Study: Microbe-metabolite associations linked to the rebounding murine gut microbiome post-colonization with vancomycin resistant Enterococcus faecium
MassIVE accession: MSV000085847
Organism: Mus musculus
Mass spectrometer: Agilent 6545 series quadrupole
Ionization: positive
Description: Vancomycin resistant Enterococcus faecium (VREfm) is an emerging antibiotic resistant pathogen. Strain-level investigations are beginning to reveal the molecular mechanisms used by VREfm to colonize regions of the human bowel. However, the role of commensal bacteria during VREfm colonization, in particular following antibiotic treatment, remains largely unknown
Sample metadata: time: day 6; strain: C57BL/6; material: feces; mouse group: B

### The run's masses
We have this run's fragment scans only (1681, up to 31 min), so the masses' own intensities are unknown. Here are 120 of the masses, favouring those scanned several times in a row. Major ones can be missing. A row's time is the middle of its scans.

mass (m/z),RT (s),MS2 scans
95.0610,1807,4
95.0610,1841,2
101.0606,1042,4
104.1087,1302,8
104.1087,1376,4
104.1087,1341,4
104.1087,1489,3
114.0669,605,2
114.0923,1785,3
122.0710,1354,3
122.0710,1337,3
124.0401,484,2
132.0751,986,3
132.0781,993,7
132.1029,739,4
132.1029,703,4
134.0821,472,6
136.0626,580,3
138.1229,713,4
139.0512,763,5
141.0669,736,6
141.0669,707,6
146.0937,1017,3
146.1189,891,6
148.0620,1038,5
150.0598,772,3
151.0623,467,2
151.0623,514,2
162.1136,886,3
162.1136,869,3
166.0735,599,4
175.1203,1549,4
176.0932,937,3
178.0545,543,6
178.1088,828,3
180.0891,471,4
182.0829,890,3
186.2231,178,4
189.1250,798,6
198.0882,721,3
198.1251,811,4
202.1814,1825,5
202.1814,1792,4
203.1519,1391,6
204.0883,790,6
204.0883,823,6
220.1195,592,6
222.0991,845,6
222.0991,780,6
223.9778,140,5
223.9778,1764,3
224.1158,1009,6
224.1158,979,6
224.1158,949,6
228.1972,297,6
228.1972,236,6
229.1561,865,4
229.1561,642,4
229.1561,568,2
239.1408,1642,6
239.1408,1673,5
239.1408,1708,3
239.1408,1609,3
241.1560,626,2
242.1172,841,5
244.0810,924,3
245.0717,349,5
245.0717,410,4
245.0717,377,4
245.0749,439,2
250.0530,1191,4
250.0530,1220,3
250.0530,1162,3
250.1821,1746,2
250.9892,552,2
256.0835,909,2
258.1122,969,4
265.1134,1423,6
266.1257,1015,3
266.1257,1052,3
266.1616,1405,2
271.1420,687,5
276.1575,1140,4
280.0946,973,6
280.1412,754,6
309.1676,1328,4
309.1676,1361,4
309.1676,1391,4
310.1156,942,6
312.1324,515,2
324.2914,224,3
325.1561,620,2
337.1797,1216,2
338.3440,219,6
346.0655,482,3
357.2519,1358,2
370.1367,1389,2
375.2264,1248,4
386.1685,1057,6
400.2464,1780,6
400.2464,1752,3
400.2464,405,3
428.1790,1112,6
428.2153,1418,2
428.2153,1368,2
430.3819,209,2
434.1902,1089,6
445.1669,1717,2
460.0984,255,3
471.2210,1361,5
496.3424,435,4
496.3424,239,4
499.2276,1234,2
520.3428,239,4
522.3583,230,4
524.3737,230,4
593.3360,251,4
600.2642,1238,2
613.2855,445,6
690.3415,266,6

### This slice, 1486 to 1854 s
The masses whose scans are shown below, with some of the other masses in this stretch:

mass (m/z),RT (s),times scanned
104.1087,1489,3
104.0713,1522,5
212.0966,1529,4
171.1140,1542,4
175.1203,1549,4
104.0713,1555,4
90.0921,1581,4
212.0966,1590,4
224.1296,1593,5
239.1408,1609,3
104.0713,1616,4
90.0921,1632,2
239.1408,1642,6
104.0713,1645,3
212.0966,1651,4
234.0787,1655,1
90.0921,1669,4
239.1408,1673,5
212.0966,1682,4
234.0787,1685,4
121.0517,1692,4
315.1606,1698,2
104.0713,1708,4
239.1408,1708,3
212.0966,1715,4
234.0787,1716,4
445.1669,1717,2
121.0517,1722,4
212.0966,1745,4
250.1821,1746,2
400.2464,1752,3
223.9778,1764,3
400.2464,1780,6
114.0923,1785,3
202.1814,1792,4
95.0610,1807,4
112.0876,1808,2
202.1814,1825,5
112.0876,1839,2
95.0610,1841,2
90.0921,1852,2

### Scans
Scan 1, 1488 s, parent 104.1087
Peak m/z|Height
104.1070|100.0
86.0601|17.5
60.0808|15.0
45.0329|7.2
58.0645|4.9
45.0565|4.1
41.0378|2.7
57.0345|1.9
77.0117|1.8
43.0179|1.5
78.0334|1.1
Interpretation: By mass alone: 60.0808 C3H10N+.

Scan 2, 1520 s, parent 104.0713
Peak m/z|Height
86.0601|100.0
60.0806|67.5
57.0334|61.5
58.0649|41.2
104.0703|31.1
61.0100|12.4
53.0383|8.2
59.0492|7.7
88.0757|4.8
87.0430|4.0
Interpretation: Likely 3-aminoisobutanoic acid, CC(CN)C(=O)O or a close isomer (C4H9NO2, [M+H]+). Confidence 0.80. Likely class: Carboxylic acids and derivatives.
Possible structures for C4H9NO2 [M+H]+ (probability):
3-aminoisobutanoic acid, CC(CN)C(=O)O 0.45
other 0.55
Fragment ions:
m/z 57.0334 C3H5O+ loss of CH5NO
m/z 58.0649 C3H8N+ loss of CH2O2
m/z 59.0492 C3H7O+ loss of CH3NO
m/z 60.0806 C3H10N+ loss of CO2
m/z 86.0601 C4H8NO+ loss of H2O
m/z 104.0703 C4H10NO2+ precursor

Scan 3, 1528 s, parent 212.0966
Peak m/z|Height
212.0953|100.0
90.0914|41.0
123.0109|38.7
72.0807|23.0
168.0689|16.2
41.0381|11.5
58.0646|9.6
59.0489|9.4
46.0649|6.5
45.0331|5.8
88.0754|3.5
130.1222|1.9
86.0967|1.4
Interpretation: The ion is C7H18NO4S+. Confidence 1.00.
Fragment ions:
m/z 41.0381 C3H5+
m/z 45.0331 C2H5O+
m/z 46.0649 C2H8N+
m/z 58.0646 C3H8N+
m/z 59.0489 C3H7O+
m/z 72.0807 C4H10N+
m/z 88.0754 C4H10NO+
m/z 90.0914 C4H12NO+
m/z 123.0109 C3H7O3S+ loss of C4H11NO
m/z 130.1222 C7H16NO+ loss of H2O3S
m/z 168.0689 C5H14NO3S+ loss of C2H4O
m/z 212.0953 C7H18NO4S+ precursor

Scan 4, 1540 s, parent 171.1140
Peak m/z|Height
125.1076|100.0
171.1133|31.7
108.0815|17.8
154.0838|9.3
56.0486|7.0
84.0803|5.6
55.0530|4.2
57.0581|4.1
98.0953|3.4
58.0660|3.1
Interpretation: Ion C8H15N2O2+, likely [M+H]+ of C8H14N2O2; structure open. A better scan would help confirm this. Confidence 0.90.
Fragment ions:
m/z 56.0486 C3H6N+
m/z 84.0803 C5H10N+ loss of C3H5NO2
m/z 108.0815 C7H10N+ loss of CH5NO2
m/z 125.1076 C7H13N2+ loss of CH2O2
m/z 171.1133 C8H15N2O2+ precursor

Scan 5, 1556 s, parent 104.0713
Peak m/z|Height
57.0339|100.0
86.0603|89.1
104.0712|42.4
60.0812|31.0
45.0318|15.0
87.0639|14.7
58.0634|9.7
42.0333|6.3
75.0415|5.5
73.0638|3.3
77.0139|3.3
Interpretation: [M+H]+ of C4H9NO2; a weak lead is 3-aminoisobutanoic acid, CC(CN)C(=O)O or something close to it. Confidence 0.66.
Possible structures for C4H9NO2 [M+H]+ (probability):
3-aminoisobutanoic acid, CC(CN)C(=O)O 0.38
other 0.62
Fragment ions:
m/z 42.0333 C2H4N+ loss of C2H6O2
m/z 57.0339 C3H5O+ loss of CH5NO
m/z 60.0812 C3H10N+ loss of CO2
m/z 86.0603 C4H8NO+ loss of H2O
m/z 104.0712 C4H10NO2+ precursor

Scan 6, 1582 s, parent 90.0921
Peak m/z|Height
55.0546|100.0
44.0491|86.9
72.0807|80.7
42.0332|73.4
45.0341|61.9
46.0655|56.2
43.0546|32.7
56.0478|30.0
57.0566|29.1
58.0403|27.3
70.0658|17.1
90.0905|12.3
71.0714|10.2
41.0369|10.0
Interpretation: [M+H]+ of C4H11NO; best candidate, uncertain: Dimethylethanolamine, CN(C)CCO. Confidence 0.57.
Possible structures for C4H11NO [M+H]+ (probability):
Dimethylethanolamine, CN(C)CCO 0.57
3-aminobutan-2-ol, CC(N)C(C)O 0.15
other 0.28
Fragment ions:
m/z 42.0332 C2H4N+
m/z 43.0546 C3H7+ loss of CH5NO
m/z 44.0491 C2H6N+ loss of C2H6O
m/z 45.0341 C2H5O+ loss of C2H7N
m/z 46.0655 C2H8N+ loss of C2H4O
m/z 55.0546 C4H7+ loss of H2O + NH3
m/z 72.0807 C4H10N+ loss of H2O
m/z 90.0905 C4H12NO+ precursor

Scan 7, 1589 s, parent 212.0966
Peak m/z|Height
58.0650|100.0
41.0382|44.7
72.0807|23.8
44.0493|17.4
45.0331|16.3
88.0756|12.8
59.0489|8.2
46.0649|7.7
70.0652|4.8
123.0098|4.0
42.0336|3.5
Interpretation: Likely C[N+](C)(CCO)CCCS(=O)(=O)[O-] (C7H18NO4S, [M]+). Confidence 0.81.
Possible structures for C7H17NO4S [M]+ (probability):
C[N+](C)(CCO)CCCS(=O)(=O)[O-] 0.81
other 0.19
Fragment ions:
m/z 41.0382 C3H5+
m/z 44.0493 C2H6N+
m/z 45.0331 C2H5O+
m/z 46.0649 C2H8N+
m/z 58.0650 C3H8N+ dimethyliminium
m/z 59.0489 C3H7O+
m/z 70.0652 C4H8N+
m/z 72.0807 C4H10N+
m/z 88.0756 C4H10NO+

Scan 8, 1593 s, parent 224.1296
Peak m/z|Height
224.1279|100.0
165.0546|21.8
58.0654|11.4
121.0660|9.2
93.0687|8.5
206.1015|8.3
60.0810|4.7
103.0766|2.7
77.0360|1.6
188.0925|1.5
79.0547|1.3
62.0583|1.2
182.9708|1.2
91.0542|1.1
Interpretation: The ion is C12H18NO3+. A better scan would help confirm this. Confidence 0.98.
Possible structures for C12H18NO3 [M]+ (probability):
tyrosine betaine, C[N+](C)(C)C(Cc1ccc(O)cc1)C(=O)O 0.09
C[N+](C)(C)CC(OC(=O)O)c1ccccc1 (in silico) 0.04
other 0.87
Fragment ions:
m/z 58.0654 C3H8N+
m/z 60.0810 C3H10N+
m/z 79.0547 C6H7+
m/z 91.0542 C7H7+
m/z 165.0546 C9H9O3+ loss of C3H9N
m/z 224.1279 C12H18NO3+ precursor

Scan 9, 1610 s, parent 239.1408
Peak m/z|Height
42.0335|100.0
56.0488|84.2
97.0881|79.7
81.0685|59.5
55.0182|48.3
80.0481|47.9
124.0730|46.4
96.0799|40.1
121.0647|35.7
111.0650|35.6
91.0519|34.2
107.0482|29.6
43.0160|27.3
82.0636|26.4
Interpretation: Tentative composition C12H19N2O3+. Confidence 0.79.
Fragment ions:
m/z 42.0335 C2H4N+
m/z 55.0182 C3H3O+
m/z 56.0488 C3H6N+
m/z 96.0799 C6H10N+
m/z 107.0482 C7H7O+
m/z 121.0647 C8H9O+

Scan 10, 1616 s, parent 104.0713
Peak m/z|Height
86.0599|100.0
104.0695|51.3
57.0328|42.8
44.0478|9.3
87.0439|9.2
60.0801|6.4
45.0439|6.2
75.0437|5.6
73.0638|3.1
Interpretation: [M+H]+ of C4H9NO2; a weak lead is 3-aminoisobutanoic acid, CC(CN)C(=O)O or something close to it. Confidence 0.68.
Possible structures for C4H9NO2 [M+H]+ (probability):
3-aminoisobutanoic acid, CC(CN)C(=O)O 0.39
other 0.61
Fragment ions:
m/z 57.0328 C3H5O+ loss of CH5NO
m/z 60.0801 C3H10N+ loss of CO2
m/z 75.0437 C3H7O2+ loss of CH3N
m/z 86.0599 C4H8NO+ loss of H2O
m/z 87.0439 C4H7O2+ loss of NH3
m/z 104.0695 C4H10NO2+ precursor

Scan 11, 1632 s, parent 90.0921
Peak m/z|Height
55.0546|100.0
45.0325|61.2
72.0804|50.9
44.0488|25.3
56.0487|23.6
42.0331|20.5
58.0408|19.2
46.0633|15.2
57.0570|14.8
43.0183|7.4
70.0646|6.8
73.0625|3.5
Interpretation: [M+H]+ of C4H11NO; best candidate, uncertain: Dimethylethanolamine, CN(C)CCO. Confidence 0.57.
Possible structures for C4H11NO [M+H]+ (probability):
Dimethylethanolamine, CN(C)CCO 0.57
3-aminobutan-2-ol, CC(N)C(C)O 0.15
other 0.28
Fragment ions:
m/z 42.0331 C2H4N+
m/z 43.0183 C2H3O+
m/z 44.0488 C2H6N+ loss of C2H6O
m/z 45.0325 C2H5O+ loss of C2H7N
m/z 55.0546 C4H7+ loss of H2O + NH3
m/z 56.0487 C3H6N+
m/z 72.0804 C4H10N+ loss of H2O

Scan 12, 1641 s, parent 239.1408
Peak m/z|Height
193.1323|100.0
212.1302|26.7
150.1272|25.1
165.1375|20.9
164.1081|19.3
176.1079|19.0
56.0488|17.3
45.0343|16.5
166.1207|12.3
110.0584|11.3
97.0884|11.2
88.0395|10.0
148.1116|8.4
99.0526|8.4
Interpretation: Ion C12H19N2O3+, likely [M+H]+ of C12H18N2O3; structure open. A better scan would help confirm this. Confidence 0.75.
Fragment ions:
m/z 45.0343 C2H5O+
m/z 56.0488 C3H6N+
m/z 88.0395 C3H6NO2+
m/z 148.1116 C10H14N+ loss of C2H5NO3
m/z 150.1272 C10H16N+ loss of C2H3NO3
m/z 165.1375 C10H17N2+ loss of C2H2O3
m/z 193.1323 C11H17N2O+ loss of CH2O2

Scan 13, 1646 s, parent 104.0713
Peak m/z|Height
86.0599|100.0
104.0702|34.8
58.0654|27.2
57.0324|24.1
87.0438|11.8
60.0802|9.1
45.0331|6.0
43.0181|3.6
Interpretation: [M+H]+ of C4H9NO2; a weak lead is 3-aminoisobutanoic acid, CC(CN)C(=O)O or something close to it. Confidence 0.69.
Possible structures for C4H9NO2 [M+H]+ (probability):
3-aminoisobutanoic acid, CC(CN)C(=O)O 0.39
other 0.61
Fragment ions:
m/z 45.0331 C2H5O+ loss of C2H5NO
m/z 57.0324 C3H5O+ loss of CH5NO
m/z 58.0654 C3H8N+ loss of CH2O2
m/z 60.0802 C3H10N+ loss of CO2
m/z 86.0599 C4H8NO+ loss of H2O
m/z 87.0438 C4H7O2+ loss of NH3
m/z 104.0702 C4H10NO2+ precursor

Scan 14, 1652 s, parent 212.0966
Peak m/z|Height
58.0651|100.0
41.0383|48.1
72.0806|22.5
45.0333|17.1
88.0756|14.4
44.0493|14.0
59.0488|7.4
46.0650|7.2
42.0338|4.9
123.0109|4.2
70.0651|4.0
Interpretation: Likely C[N+](C)(CCO)CCCS(=O)(=O)[O-] (C7H18NO4S, [M]+). Confidence 0.81.
Possible structures for C7H17NO4S [M]+ (probability):
C[N+](C)(CCO)CCCS(=O)(=O)[O-] 0.81
other 0.19
Fragment ions:
m/z 41.0383 C3H5+
m/z 42.0338 C2H4N+
m/z 44.0493 C2H6N+
m/z 45.0333 C2H5O+
m/z 46.0650 C2H8N+
m/z 58.0651 C3H8N+ dimethyliminium
m/z 59.0488 C3H7O+
m/z 72.0806 C4H10N+
m/z 88.0756 C4H10NO+
m/z 123.0109 C3H7O3S+ loss of C4H11NO

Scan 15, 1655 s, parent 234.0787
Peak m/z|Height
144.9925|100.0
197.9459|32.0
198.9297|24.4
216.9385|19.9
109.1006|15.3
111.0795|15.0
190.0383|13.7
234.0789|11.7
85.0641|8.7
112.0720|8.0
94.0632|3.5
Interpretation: [M+Na]+ of C7H17NO4S; best candidate, uncertain: C[N+](C)(CCO)CCCS(=O)(=O)[O-]. A better scan would help confirm this. Confidence 0.57.
Possible structures for C7H17NO4S [M+Na]+ (probability):
C[N+](C)(CCO)CCCS(=O)(=O)[O-] 0.57
other 0.43
Fragment ions:
m/z 85.0641 C5H9O+
m/z 111.0795 C7H11O+
m/z 144.9925 C3H6NaO3S+ loss of C4H11NO
m/z 234.0789 C7H17NNaO4S+ precursor

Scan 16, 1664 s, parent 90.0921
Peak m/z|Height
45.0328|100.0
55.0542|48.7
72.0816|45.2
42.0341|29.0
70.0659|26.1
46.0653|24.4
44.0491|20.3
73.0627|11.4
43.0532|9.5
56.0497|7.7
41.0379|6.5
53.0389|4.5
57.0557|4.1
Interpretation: [M+H]+ of C4H11NO; best candidate, uncertain: Dimethylethanolamine, CN(C)CCO. Confidence 0.57.
Possible structures for C4H11NO [M+H]+ (probability):
Dimethylethanolamine, CN(C)CCO 0.57
3-aminobutan-2-ol, CC(N)C(C)O 0.15
other 0.28
Fragment ions:
m/z 41.0379 C3H5+
m/z 42.0341 C2H4N+
m/z 43.0532 C3H7+ loss of CH5NO
m/z 44.0491 C2H6N+ loss of C2H6O
m/z 45.0328 C2H5O+ loss of C2H7N
m/z 46.0653 C2H8N+ loss of C2H4O
m/z 55.0542 C4H7+ loss of H2O + NH3
m/z 56.0497 C3H6N+
m/z 72.0816 C4H10N+ loss of H2O

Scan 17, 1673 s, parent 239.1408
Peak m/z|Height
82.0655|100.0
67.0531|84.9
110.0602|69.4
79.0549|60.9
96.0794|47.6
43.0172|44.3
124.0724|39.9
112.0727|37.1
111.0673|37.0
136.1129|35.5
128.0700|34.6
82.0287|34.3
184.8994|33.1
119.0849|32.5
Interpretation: Tentative composition C12H19N2O3+. Confidence 0.77.
Possible structures for C12H18N2O3 [M+H]+ (probability):
Flutimide, CC(C)C=C1N=C(CC(C)C)C(=O)N(O)C1=O 0.21
C#CONC(C)C1NC(C(C)=O)CC1C(C)=O 0.10
other 0.69
Fragment ions:
m/z 43.0172 C2H3O+
m/z 79.0549 C6H7+
m/z 82.0287 C4H4NO+
m/z 82.0655 C5H8N+
m/z 110.0602 C6H8NO+
m/z 119.0849 C9H11+
m/z 128.0700 C6H10NO2+
m/z 136.1129 C9H14N+

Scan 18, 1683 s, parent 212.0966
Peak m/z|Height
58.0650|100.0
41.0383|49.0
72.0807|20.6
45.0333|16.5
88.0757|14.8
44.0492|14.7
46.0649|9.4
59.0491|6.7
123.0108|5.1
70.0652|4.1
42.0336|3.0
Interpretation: Likely C[N+](C)(CCO)CCCS(=O)(=O)[O-] (C7H18NO4S, [M]+). Confidence 0.81.
Possible structures for C7H17NO4S [M]+ (probability):
C[N+](C)(CCO)CCCS(=O)(=O)[O-] 0.81
other 0.19
Fragment ions:
m/z 41.0383 C3H5+
m/z 44.0492 C2H6N+
m/z 45.0333 C2H5O+
m/z 46.0649 C2H8N+
m/z 58.0650 C3H8N+ dimethyliminium
m/z 59.0491 C3H7O+
m/z 70.0652 C4H8N+
m/z 72.0807 C4H10N+
m/z 88.0757 C4H10NO+
m/z 123.0108 C3H7O3S+ loss of C4H11NO

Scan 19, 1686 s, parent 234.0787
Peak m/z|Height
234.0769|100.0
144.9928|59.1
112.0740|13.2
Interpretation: Ion C7H17NNaO4S+, likely [M+Na]+ of C7H17NO4S; structure open. Confidence 0.87.
Possible structures for C7H17NO4S [M+Na]+ (probability):
C[N+](C)(CCO)CCCS(=O)(=O)[O-] 0.32
other 0.68
Fragment ions:
m/z 112.0740 C4H11NNaO+
m/z 144.9928 C3H6NaO3S+ loss of C4H11NO
m/z 234.0769 C7H17NNaO4S+ precursor

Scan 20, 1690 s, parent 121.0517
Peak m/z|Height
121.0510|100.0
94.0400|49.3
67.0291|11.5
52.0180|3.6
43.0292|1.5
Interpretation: Likely Purine, c1ncc2nc[nH]c2n1 (C5H4N4, [M+H]+). Confidence 0.86.
Possible structures for C5H4N4 [M+H]+ (probability):
Purine, c1ncc2nc[nH]c2n1 0.86
other 0.14
Fragment ions:
m/z 52.0180 C3H2N+ loss of C2H3N3
m/z 67.0291 C3H3N2+ loss of C2H2N2
m/z 94.0400 C4H4N3+ loss of HCN
m/z 121.0510 C5H5N4+ precursor

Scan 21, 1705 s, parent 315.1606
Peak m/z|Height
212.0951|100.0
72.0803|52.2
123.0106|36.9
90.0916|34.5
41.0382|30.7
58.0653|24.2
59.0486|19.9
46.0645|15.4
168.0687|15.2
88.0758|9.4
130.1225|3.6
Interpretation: By mass alone: 90.0916 C4H12NO+, 88.0758 C4H10NO+, 72.0803 C4H10N+, 59.0486 C3H7O+, 58.0653 C3H8N+, 46.0645 C2H8N+, 41.0382 C3H5+.

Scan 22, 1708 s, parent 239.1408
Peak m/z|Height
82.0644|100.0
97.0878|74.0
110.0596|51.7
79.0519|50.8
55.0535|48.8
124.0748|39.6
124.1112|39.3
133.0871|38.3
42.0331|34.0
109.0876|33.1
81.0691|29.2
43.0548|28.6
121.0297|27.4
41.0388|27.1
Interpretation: Tentative composition C12H19N2O3+. Confidence 0.84.
Possible structures for C12H18N2O3 [M+H]+ (probability):
Secobarbital, C=CCC1(C(C)CCC)C(O)=NC(=O)N=C1O 0.28
other 0.72
Fragment ions:
m/z 41.0388 C3H5+
m/z 42.0331 C2H4N+
m/z 43.0548 C3H7+
m/z 55.0535 C4H7+
m/z 81.0691 C6H9+
m/z 82.0644 C5H8N+
m/z 110.0596 C6H8NO+
m/z 124.0748 C7H10NO+
m/z 124.1112 C8H14N+

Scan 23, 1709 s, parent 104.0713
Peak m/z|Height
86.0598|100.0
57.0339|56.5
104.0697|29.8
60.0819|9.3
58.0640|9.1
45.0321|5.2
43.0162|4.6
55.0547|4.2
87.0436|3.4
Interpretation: [M+H]+ of C4H9NO2; a weak lead is 3-aminoisobutanoic acid, CC(CN)C(=O)O or something close to it. Confidence 0.69.
Possible structures for C4H9NO2 [M+H]+ (probability):
3-aminoisobutanoic acid, CC(CN)C(=O)O 0.39
other 0.61
Fragment ions:
m/z 57.0339 C3H5O+ loss of CH5NO
m/z 86.0598 C4H8NO+ loss of H2O
m/z 104.0697 C4H10NO2+ precursor

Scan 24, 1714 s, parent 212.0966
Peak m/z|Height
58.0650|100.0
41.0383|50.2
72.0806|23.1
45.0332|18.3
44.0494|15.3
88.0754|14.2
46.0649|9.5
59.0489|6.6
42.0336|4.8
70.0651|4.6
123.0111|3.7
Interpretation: Likely C[N+](C)(CCO)CCCS(=O)(=O)[O-] (C7H18NO4S, [M]+). Confidence 0.81.
Possible structures for C7H17NO4S [M]+ (probability):
C[N+](C)(CCO)CCCS(=O)(=O)[O-] 0.81
other 0.19
Fragment ions:
m/z 41.0383 C3H5+
m/z 42.0336 C2H4N+
m/z 44.0494 C2H6N+
m/z 45.0332 C2H5O+
m/z 46.0649 C2H8N+
m/z 58.0650 C3H8N+ dimethyliminium
m/z 59.0489 C3H7O+
m/z 70.0651 C4H8N+
m/z 72.0806 C4H10N+
m/z 88.0754 C4H10NO+

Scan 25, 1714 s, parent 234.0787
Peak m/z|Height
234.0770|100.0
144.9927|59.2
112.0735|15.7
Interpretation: Ion C7H17NNaO4S+, likely [M+Na]+ of C7H17NO4S; structure open. Confidence 0.99. Likely class: Organic sulfonic acids and derivatives.
Possible structures for C7H17NO4S [M+Na]+ (probability):
C[N+](C)(CCO)CCCS(=O)(=O)[O-] 0.33
other 0.67
Fragment ions:
m/z 112.0735 C4H11NNaO+
m/z 144.9927 C3H6NaO3S+ loss of C4H11NO
m/z 234.0770 C7H17NNaO4S+ precursor

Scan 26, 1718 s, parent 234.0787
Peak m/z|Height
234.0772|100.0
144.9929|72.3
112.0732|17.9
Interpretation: Ion C7H17NNaO4S+, likely [M+Na]+ of C7H17NO4S; structure open. Confidence 0.99. Likely class: Organic sulfonic acids and derivatives.
Possible structures for C7H17NO4S [M+Na]+ (probability):
C[N+](C)(CCO)CCCS(=O)(=O)[O-] 0.33
other 0.67
Fragment ions:
m/z 112.0732 C4H11NNaO+
m/z 144.9929 C3H6NaO3S+ loss of C4H11NO
m/z 234.0772 C7H17NNaO4S+ precursor

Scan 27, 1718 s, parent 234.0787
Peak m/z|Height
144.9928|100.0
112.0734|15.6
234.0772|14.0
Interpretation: Ion C7H17NNaO4S+, likely [M+Na]+ of C7H17NO4S; structure open. Confidence 0.87. Likely class: Organic sulfonic acids and derivatives.
Possible structures for C7H17NO4S [M+Na]+ (probability):
C[N+](C)(CCO)CCCS(=O)(=O)[O-] 0.32
other 0.68
Fragment ions:
m/z 112.0734 C4H11NNaO+
m/z 144.9928 C3H6NaO3S+ loss of C4H11NO
m/z 234.0772 C7H17NNaO4S+ precursor

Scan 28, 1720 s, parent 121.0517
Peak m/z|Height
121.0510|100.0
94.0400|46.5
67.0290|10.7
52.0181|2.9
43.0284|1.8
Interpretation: Likely Purine, c1ncc2nc[nH]c2n1 (C5H4N4, [M+H]+). Confidence 0.86.
Possible structures for C5H4N4 [M+H]+ (probability):
Purine, c1ncc2nc[nH]c2n1 0.86
other 0.14
Fragment ions:
m/z 52.0181 C3H2N+ loss of C2H3N3
m/z 67.0290 C3H3N2+ loss of C2H2N2
m/z 94.0400 C4H4N3+ loss of HCN
m/z 121.0510 C5H5N4+ precursor

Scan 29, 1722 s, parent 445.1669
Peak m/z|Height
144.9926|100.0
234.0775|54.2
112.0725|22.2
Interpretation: Tentative composition C14H34N2NaO8S2+. Confidence 0.69.
Fragment ions:
m/z 112.0725 C4H11NNaO+
m/z 234.0775 C7H17NNaO4S+

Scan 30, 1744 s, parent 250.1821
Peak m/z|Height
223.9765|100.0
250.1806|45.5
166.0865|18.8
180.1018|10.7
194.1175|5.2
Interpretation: Tentative composition C15H24NO2+. Some main peaks are unassigned, so the spectrum may be mixed.

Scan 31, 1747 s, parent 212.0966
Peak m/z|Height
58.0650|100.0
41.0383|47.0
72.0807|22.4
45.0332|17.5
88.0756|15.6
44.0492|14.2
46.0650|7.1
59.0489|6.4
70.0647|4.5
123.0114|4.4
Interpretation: Likely C[N+](C)(CCO)CCCS(=O)(=O)[O-] (C7H18NO4S, [M]+). Confidence 0.81.
Possible structures for C7H17NO4S [M]+ (probability):
C[N+](C)(CCO)CCCS(=O)(=O)[O-] 0.81
other 0.19
Fragment ions:
m/z 41.0383 C3H5+
m/z 44.0492 C2H6N+
m/z 45.0332 C2H5O+
m/z 46.0650 C2H8N+
m/z 58.0650 C3H8N+ dimethyliminium
m/z 59.0489 C3H7O+
m/z 70.0647 C4H8N+
m/z 72.0807 C4H10N+
m/z 88.0756 C4H10NO+
m/z 123.0114 C3H7O3S+ loss of C4H11NO

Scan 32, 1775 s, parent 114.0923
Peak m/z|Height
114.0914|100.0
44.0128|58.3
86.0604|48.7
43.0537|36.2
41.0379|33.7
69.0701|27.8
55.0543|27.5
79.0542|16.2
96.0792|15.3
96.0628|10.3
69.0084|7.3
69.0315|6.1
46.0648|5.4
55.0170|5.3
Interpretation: C6H11NO, [M+H]+: Caprolactam or an isomer (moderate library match). O=C1CCCCCN1 The spectrum does not separate it from Cyclohexanone oxime (ON=C1CCCCC1).
Fragment ions:
m/z 41.0379 C3H5+ loss of C3H7NO
m/z 43.0537 C3H7+ loss of C3H5NO
m/z 44.0128 CH2NO+ loss of C5H10
m/z 55.0170 C3H3O+ loss of C3H9N
m/z 55.0543 C4H7+ loss of C2H5NO
m/z 69.0701 C5H9+ loss of CH3NO
m/z 79.0542 C6H7+ loss of H2O + NH3
m/z 114.0914 C6H12NO+ precursor

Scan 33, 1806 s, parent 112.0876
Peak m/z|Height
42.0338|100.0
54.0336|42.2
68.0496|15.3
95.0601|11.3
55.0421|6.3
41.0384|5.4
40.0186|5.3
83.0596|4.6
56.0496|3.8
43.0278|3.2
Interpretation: Ion C5H10N3+, likely [M+H]+ of C5H9N3; structure open. Confidence 0.99.
Fragment ions:
m/z 40.0186 C2H2N+ loss of C3H8N2
m/z 41.0384 C3H5+ loss of C2H5N3
m/z 42.0338 C2H4N+ loss of C3H6N2
m/z 54.0336 C3H4N+ loss of C2H6N2
m/z 68.0496 C4H6N+ loss of CH4N2
m/z 83.0596 C4H7N2+ loss of CH3N
m/z 95.0601 C5H7N2+ loss of NH3

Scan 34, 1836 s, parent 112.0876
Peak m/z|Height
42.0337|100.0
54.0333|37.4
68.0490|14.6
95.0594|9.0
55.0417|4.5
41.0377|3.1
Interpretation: Ion C5H10N3+, likely [M+H]+ of C5H9N3; structure open. Confidence 0.99.
Fragment ions:
m/z 42.0337 C2H4N+ loss of C3H6N2
m/z 54.0333 C3H4N+ loss of C2H6N2
m/z 68.0490 C4H6N+ loss of CH4N2
m/z 95.0594 C5H7N2+ loss of NH3

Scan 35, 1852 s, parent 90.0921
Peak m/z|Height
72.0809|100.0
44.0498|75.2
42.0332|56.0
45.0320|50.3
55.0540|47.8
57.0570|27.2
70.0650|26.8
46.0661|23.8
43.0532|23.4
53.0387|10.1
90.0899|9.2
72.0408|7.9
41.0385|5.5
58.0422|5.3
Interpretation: [M+H]+ of C4H11NO; best candidate, uncertain: Dimethylethanolamine, CN(C)CCO. Confidence 0.57.
Possible structures for C4H11NO [M+H]+ (probability):
Dimethylethanolamine, CN(C)CCO 0.57
3-aminobutan-2-ol, CC(N)C(C)O 0.15
other 0.28
Fragment ions:
m/z 41.0385 C3H5+
m/z 42.0332 C2H4N+
m/z 43.0532 C3H7+ loss of CH5NO
m/z 44.0498 C2H6N+ loss of C2H6O
m/z 55.0540 C4H7+ loss of H2O + NH3
m/z 72.0809 C4H10N+ loss of H2O

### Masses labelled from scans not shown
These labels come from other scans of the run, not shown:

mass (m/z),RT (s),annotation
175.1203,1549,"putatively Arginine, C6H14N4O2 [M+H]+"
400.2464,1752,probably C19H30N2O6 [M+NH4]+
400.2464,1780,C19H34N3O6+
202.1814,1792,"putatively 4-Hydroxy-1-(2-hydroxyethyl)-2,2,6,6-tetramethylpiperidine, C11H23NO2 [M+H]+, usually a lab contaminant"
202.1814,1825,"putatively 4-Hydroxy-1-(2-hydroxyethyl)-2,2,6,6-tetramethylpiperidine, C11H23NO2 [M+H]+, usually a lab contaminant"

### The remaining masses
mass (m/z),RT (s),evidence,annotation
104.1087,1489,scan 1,unknown
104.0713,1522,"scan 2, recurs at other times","likely 3-aminoisobutanoic acid or an isomer, C4H9NO2 [M+H]+ (perhaps background, or a peak's tail)"
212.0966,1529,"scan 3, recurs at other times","C7H18NO4S+ (perhaps background, or a peak's tail)"
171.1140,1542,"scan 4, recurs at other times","probably C8H14N2O2 [M+H]+ (perhaps background, or a peak's tail)"
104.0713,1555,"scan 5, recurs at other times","tentatively 3-aminoisobutanoic acid or an isomer, C4H9NO2 [M+H]+ (perhaps background, or a peak's tail)"
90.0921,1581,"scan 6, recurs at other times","tentatively Dimethylethanolamine, C4H11NO [M+H]+ (perhaps background, or a peak's tail)"
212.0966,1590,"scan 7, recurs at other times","likely C[N+](C)(CCO)CCCS(=O)(=O)[O-], C7H18NO4S [M]+, usually a lab contaminant (perhaps background, or a peak's tail)"
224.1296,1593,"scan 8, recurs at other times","probably C12H18NO3+ (perhaps background, or a peak's tail)"
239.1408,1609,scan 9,tentatively C12H19N2O3+
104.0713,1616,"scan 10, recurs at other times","tentatively 3-aminoisobutanoic acid or an isomer, C4H9NO2 [M+H]+ (perhaps background, or a peak's tail)"
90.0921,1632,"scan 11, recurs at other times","tentatively Dimethylethanolamine, C4H11NO [M+H]+ (perhaps background, or a peak's tail)"
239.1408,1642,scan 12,probably C12H18N2O3 [M+H]+
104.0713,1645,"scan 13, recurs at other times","tentatively 3-aminoisobutanoic acid or an isomer, C4H9NO2 [M+H]+ (perhaps background, or a peak's tail)"
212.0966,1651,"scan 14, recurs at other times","likely C[N+](C)(CCO)CCCS(=O)(=O)[O-], C7H18NO4S [M]+, usually a lab contaminant (perhaps background, or a peak's tail)"
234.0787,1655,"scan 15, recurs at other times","tentatively C[N+](C)(CCO)CCCS(=O)(=O)[O-], C7H17NO4S [M+Na]+, usually a lab contaminant (perhaps background, or a peak's tail)"
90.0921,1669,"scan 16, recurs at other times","tentatively Dimethylethanolamine, C4H11NO [M+H]+ (perhaps background, or a peak's tail)"
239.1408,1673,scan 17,tentatively C12H19N2O3+
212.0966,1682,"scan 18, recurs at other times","likely C[N+](C)(CCO)CCCS(=O)(=O)[O-], C7H18NO4S [M]+, usually a lab contaminant (perhaps background, or a peak's tail)"
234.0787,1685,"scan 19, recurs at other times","probably C7H17NO4S [M+Na]+ (perhaps background, or a peak's tail)"
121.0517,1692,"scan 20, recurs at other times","likely Purine, C5H4N4 [M+H]+ (perhaps background, or a peak's tail)"
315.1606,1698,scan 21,unknown
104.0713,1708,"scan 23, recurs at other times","tentatively 3-aminoisobutanoic acid or an isomer, C4H9NO2 [M+H]+ (perhaps background, or a peak's tail)"
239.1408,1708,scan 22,tentatively C12H19N2O3+
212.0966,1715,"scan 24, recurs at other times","likely C[N+](C)(CCO)CCCS(=O)(=O)[O-], C7H18NO4S [M]+, usually a lab contaminant (perhaps background, or a peak's tail)"
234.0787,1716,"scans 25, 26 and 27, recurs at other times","probably C7H17NO4S [M+Na]+ (perhaps background, or a peak's tail)"
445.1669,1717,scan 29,tentatively C14H34N2NaO8S2+
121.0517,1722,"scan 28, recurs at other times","likely Purine, C5H4N4 [M+H]+ (perhaps background, or a peak's tail)"
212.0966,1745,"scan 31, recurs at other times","likely C[N+](C)(CCO)CCCS(=O)(=O)[O-], C7H18NO4S [M]+, usually a lab contaminant (perhaps background, or a peak's tail)"
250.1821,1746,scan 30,tentatively C15H24NO2+ (the spectrum may be mixed)
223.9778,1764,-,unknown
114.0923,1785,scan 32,"tentatively Caprolactam or an isomer, C6H11NO [M+H]+, usually a lab contaminant"
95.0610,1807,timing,probably [M+H-NH3]+ of the molecule that gives 112.0876 (C5H9N3)
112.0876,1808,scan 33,probably C5H9N3 [M+H]+
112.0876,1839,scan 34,probably C5H9N3 [M+H]+
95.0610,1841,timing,probably [M+H-NH3]+ of the molecule that gives 112.0876 (C5H9N3)
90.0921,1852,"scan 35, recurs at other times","tentatively Dimethylethanolamine, C4H11NO [M+H]+ (perhaps background, or a peak's tail)"

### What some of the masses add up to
- At 1808 s, 2 masses probably come from one molecule, C5H9N3: 112.0876 [M+H]+ and 95.0610 [M+H-NH3]+.
- At 1839 s, 2 masses probably come from one molecule, C5H9N3: 112.0876 [M+H]+ and 95.0610 [M+H-NH3]+.